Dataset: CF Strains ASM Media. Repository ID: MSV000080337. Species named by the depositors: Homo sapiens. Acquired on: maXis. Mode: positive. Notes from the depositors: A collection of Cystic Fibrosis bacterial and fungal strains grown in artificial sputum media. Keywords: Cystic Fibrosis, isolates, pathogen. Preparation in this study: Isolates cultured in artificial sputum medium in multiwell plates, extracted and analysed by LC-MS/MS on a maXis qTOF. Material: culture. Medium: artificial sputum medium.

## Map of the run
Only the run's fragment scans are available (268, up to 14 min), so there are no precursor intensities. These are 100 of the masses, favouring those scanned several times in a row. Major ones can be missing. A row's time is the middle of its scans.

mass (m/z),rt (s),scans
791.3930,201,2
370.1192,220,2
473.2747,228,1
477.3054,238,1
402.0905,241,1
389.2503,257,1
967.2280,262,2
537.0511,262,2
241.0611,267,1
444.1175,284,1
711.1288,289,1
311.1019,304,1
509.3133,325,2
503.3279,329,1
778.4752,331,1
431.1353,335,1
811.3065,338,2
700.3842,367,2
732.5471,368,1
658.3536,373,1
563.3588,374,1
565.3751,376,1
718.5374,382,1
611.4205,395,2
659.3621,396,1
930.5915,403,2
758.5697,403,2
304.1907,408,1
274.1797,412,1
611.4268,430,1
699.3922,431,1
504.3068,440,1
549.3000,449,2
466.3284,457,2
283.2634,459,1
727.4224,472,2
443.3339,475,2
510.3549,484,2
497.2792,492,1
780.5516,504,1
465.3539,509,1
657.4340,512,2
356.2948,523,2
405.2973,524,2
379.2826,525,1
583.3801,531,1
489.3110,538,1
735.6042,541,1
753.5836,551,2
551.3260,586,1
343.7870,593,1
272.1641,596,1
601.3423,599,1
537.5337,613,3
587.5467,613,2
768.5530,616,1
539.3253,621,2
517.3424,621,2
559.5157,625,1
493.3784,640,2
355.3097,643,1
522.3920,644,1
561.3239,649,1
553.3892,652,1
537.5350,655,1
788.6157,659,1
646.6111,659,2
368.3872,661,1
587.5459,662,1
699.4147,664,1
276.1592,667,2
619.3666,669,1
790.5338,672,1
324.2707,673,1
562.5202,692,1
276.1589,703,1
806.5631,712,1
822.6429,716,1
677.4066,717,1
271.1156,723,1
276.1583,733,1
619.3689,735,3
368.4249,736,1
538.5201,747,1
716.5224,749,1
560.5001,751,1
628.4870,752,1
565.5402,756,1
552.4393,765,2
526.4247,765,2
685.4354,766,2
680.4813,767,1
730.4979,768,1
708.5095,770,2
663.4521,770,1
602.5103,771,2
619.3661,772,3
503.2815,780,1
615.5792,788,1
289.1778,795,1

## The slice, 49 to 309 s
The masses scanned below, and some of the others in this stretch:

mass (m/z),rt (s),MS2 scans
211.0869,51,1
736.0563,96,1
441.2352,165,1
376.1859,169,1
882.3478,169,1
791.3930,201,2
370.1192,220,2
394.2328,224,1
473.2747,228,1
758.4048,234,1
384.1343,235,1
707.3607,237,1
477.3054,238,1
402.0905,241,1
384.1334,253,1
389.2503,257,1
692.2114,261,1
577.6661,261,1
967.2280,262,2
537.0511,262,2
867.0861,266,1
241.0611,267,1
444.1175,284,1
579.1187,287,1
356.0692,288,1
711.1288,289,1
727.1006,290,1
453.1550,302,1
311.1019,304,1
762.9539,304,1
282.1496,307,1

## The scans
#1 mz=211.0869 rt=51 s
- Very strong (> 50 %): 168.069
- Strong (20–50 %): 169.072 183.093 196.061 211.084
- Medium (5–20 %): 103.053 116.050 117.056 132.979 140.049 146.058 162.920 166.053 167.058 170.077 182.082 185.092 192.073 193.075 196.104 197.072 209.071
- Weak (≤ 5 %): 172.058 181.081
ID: Ion C13H11N2O+, likely [M+H]+ of C13H10N2O; structure open. This scan alone may not settle the call.
Possible structures (probability): 0.21 Pyocyanin, C[n+]1c2ccccc2nc2c([O-])cccc21 as [M+H]+; 0.12 1-Methoxyphenazine, COc1cccc2nc3ccccc3nc12 as [M+H]+; 0.11 C[n+]1c2ccccc2nc2cc(O)ccc21 as [M]+; 0.56 other
Fragment ions: 197.072: C12H9N2O+ (loss of CH2); 193.075: C13H9N2+ (loss of H2O); 183.093: C12H11N2+ (loss of CO); 140.049: C10H6N+ (loss of C3H5NO); 116.050: C8H6N+ (loss of C5H5NO)

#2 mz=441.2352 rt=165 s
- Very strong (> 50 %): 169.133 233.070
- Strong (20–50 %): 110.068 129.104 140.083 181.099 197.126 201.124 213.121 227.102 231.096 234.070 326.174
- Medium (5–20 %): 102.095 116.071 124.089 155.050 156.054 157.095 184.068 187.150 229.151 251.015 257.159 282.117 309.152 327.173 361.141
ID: Ion formula probably C20H33N4O7+. The call may need more than this one scan.
Fragment ions: 327.173: C19H23N2O3+; 257.159: C11H21N4O3+; 233.070: C15H9N2O+; 231.096: C9H15N2O5+; 227.102: C10H15N2O4+; 213.121: C5H17N4O5+; 201.124: C9H17N2O3+; 181.099: C9H13N2O2+; 169.133: C9H17N2O+; 155.050: C11H7O+; 129.104: C6H13N2O+; 116.071: C5H10NO2+

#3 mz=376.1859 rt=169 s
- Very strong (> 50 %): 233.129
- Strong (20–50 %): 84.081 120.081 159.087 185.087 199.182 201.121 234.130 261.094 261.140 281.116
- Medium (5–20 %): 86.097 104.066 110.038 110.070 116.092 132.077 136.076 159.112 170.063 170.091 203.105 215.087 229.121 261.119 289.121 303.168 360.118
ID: Fragments with one fitting formula: 120.081 C8H10N+, 86.097 C5H12N+, 84.081 C5H10N+.

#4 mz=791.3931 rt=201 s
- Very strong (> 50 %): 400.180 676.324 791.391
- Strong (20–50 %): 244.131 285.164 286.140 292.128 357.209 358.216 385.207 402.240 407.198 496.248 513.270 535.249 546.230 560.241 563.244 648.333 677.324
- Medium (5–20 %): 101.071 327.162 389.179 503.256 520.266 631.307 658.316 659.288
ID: Fragments with one fitting formula: 101.071 C4H9N2O+.

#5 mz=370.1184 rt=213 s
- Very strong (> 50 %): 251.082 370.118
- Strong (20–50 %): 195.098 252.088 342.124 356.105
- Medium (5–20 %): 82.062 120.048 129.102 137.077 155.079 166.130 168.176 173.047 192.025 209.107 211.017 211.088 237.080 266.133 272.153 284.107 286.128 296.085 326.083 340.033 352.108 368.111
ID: Losses from the precursor: H2O to 352.108, CO to 342.124. Fragments with one fitting formula: 168.176 C11H22N+.

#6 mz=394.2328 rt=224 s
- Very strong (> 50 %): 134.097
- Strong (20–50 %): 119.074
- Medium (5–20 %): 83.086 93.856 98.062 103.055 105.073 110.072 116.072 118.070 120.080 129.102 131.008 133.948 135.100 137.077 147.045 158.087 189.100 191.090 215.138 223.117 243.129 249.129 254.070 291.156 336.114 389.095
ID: Fragments with one fitting formula: 134.097 C9H12N+, 103.055 C8H7+, 83.086 C6H11+.

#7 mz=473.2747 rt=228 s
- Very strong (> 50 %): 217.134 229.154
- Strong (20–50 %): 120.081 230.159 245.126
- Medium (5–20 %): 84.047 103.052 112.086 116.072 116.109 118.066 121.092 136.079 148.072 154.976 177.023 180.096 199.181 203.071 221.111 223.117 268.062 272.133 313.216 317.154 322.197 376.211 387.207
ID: Fragments with one fitting formula: 120.081 C8H10N+, 118.066 C8H8N+.

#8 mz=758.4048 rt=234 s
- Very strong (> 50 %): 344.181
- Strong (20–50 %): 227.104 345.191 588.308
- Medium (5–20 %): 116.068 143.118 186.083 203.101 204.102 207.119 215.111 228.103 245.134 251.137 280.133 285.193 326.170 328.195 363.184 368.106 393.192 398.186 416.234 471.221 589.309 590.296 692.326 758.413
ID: Ion C37H56N7O10+, likely [M+H]+ of C37H55N7O10; structure open. This scan alone may not settle the call.
Possible structures for C37H55N7O10 [M+H]+ (probability): 0.16 CC(NC(=O)C(N)C(C)C)C(=O)N1CCCC1C(=O)NC(Cc1ccccc1)C(=O)N1CCCC1C(=O)NC(CCC(=O)O)C(=O)NC(C(=O)O)C(C)C (in silico); 0.84 other
Fragment ions: 758.413: C37H56N7O10+ precursor; 589.309: C31H45N2O9+; 285.193: C13H25N4O3+; 280.133: C18H18NO2+; 245.134: C19H17+; 228.103: C14H14NO2+; 143.118: C7H15N2O+

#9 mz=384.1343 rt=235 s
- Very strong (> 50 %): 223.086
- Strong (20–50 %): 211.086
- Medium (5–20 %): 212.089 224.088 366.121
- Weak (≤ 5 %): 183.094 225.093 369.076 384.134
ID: Candidate ion formulas, none certain: C19H24NNaO4P+, score 0.09.

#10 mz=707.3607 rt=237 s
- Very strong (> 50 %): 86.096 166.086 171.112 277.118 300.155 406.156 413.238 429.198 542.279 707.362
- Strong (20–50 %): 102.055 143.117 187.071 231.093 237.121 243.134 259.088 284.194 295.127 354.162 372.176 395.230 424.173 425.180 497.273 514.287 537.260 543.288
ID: Ion formula probably C33H51N6O11+.
Possible structures for C33H50N6O11 [M+H]+ (probability): 0.05 CCC(C)C(NC(=O)C(CCCCNC(C)=O)NC(=O)C(CCC(=O)O)NC(=O)CCC(N)C(=O)O)C(=O)NC(Cc1ccccc1)C(=O)O (in silico); 0.05 CCC(C)C(N)C(=O)NC(CCC(=O)O)C(=O)NC(Cc1ccccc1)C(=O)NC(CC(=O)O)C(=O)NC(C)C(=O)NC(CC(C)C)C(=O)O; 0.04 CC(C)C(NC(=O)C(CC(=O)O)NC(=O)C(NC(=O)C(NC(=O)C(CCC(=O)O)NC(=O)C(N)Cc1ccccc1)C(C)C)C(C)C)C(=O)O; 0.86 other
Fragment ions: 707.362: C33H51N6O11+ precursor; 543.288: C26H43N2O10+; 537.260: C30H37N2O7+; 514.287: C23H40N5O8+; 429.198: C18H29N4O8+; 406.156: C14H24N5O9+; 300.155: C13H22N3O5+; 284.194: C9H26N5O5+; 171.112: C8H15N2O2+; 166.086: C9H12NO2+; 143.117: C7H15N2O+; 102.055: C4H8NO2+; 86.096: C5H12N+

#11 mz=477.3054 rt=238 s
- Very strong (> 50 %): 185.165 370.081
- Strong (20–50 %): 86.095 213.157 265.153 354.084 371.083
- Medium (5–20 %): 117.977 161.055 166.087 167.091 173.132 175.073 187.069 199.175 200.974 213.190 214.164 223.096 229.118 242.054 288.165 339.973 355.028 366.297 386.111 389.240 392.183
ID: Fragments with one fitting formula: 173.132 C13H17+, 86.095 C5H12N+.

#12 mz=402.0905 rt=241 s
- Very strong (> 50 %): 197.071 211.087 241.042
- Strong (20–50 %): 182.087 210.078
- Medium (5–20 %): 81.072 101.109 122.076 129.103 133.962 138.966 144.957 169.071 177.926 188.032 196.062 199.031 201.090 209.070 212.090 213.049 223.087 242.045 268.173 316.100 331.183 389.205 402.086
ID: Fragments with one fitting formula: 101.109 C5H13N2+.

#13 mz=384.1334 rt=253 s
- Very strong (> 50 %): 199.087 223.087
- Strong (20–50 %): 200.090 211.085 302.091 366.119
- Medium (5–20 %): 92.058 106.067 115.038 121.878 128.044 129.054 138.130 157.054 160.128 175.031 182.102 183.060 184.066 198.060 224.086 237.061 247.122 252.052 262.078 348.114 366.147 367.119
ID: Level 4: C16H15FN9O2+.
Fragment ions: 366.119: C16H13FN9O+ (loss of H2O); 348.114: C16H11FN9+ (loss of 2 H2O); 175.031: C9H4FN2O+; 106.067: C4H9FNO+

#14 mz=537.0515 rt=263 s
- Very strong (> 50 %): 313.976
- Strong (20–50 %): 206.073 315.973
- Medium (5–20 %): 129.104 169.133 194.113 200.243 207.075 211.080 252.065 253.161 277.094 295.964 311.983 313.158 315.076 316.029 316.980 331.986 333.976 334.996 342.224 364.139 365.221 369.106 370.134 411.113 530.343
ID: Fragments with one fitting formula: 129.104 C6H13N2O+.

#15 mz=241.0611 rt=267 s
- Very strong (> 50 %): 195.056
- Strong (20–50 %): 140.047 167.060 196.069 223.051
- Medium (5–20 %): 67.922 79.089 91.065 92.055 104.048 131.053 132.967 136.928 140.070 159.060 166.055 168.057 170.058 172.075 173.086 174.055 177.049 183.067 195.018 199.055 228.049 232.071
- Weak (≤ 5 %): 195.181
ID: Ion C13H9N2O3+, likely [M+H]+ of C13H8N2O3; structure open.
Possible structures for C13H8N2O3 [M+H]+ (probability): 0.43 1,4-DPCA, O=C(O)c1c[nH]c2c(ccc3cccnc32)c1=O; 0.04 6-hydroxyphenazine-1-carboxylic acid, O=C(O)c1cccc2nc3c(O)cccc3nc12; 0.53 other
Fragment ions: 223.051: C13H7N2O2+ (loss of H2O); 195.056: C12H7N2O+ (loss of CH2O2); 174.055: C10H8NO2+ (loss of C3HNO); 167.060: C11H7N2+ (loss of C2H2O3)

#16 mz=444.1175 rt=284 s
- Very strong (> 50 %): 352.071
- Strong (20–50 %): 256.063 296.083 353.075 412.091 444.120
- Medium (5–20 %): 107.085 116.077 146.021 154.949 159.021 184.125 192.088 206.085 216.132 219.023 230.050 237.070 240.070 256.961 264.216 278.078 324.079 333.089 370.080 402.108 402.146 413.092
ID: Losses from the precursor: CH4O to 412.091, C2H2O to 402.108.

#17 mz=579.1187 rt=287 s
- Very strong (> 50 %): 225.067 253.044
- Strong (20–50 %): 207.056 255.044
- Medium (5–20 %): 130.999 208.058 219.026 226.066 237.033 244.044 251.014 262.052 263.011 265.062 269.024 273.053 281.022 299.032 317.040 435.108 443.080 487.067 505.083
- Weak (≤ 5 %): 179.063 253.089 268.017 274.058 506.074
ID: Ion formula probably C27H23N4O9S+.
Fragment ions: 505.083: C24H17N4O7S+ (loss of C3H6O2); 179.063: C9H11N2S+; 130.999: C4H3O5+

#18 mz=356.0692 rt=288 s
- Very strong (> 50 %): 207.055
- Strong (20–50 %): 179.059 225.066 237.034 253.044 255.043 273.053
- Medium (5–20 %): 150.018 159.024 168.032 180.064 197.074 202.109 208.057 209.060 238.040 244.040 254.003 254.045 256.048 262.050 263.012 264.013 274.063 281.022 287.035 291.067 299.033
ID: Ion formula probably C17H14N3O4S+.
Possible structures for C17H13N3O4S [M+H]+ (probability): 0.20 O=C(O)CNC(=O)CSC(=O)c1cccc2nc3ccccc3nc12 (in silico); 0.80 other
Fragment ions: 263.012: C11H7N2O4S+ (loss of C6H7N); 253.044: C14H9N2OS+; 237.034: C10H9N2O3S+; 225.066: C13H9N2O2+; 207.055: C13H7N2O+; 179.059: C12H7N2+; 150.018: C7H4NO3+

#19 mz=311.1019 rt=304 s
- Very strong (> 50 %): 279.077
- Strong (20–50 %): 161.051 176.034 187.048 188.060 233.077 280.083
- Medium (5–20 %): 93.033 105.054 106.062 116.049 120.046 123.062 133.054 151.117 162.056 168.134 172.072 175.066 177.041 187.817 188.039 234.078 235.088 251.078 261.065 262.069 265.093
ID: Losses from the precursor: CH4O to 279.077. Fragments with one fitting formula: 105.054 C4H9O3+.

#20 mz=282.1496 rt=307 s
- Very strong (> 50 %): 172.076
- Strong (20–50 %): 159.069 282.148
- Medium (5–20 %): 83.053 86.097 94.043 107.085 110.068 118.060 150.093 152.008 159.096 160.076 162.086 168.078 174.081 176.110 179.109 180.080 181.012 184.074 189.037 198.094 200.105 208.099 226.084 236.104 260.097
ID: Ion C18H20NO2+, likely [M+H]+ of C18H19NO2; structure open. Much of the strong signal is not assigned to this ion.

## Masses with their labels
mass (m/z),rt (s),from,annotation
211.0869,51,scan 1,probably C13H10N2O [M+H]+
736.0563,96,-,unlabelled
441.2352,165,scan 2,tentatively C20H33N4O7+
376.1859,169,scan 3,unlabelled
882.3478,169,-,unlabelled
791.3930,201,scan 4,unlabelled
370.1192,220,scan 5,unlabelled
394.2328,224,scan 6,unlabelled
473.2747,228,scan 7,unlabelled
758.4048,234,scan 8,probably C37H55N7O10 [M+H]+
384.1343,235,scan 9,unlabelled
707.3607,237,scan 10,tentatively C33H51N6O11+
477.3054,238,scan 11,unlabelled
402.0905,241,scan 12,unlabelled
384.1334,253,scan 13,C16H15FN9O2+
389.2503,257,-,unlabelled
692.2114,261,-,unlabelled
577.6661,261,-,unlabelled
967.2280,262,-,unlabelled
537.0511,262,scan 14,unlabelled
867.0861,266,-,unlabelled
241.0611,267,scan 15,probably C13H8N2O3 [M+H]+
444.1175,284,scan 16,unlabelled
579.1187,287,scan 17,tentatively C27H23N4O9S+
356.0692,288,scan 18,tentatively C17H14N3O4S+
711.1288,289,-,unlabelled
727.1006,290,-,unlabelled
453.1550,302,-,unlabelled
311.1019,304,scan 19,unlabelled
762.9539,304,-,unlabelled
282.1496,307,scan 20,probably C18H19NO2 [M+H]+ (the spectrum may be mixed)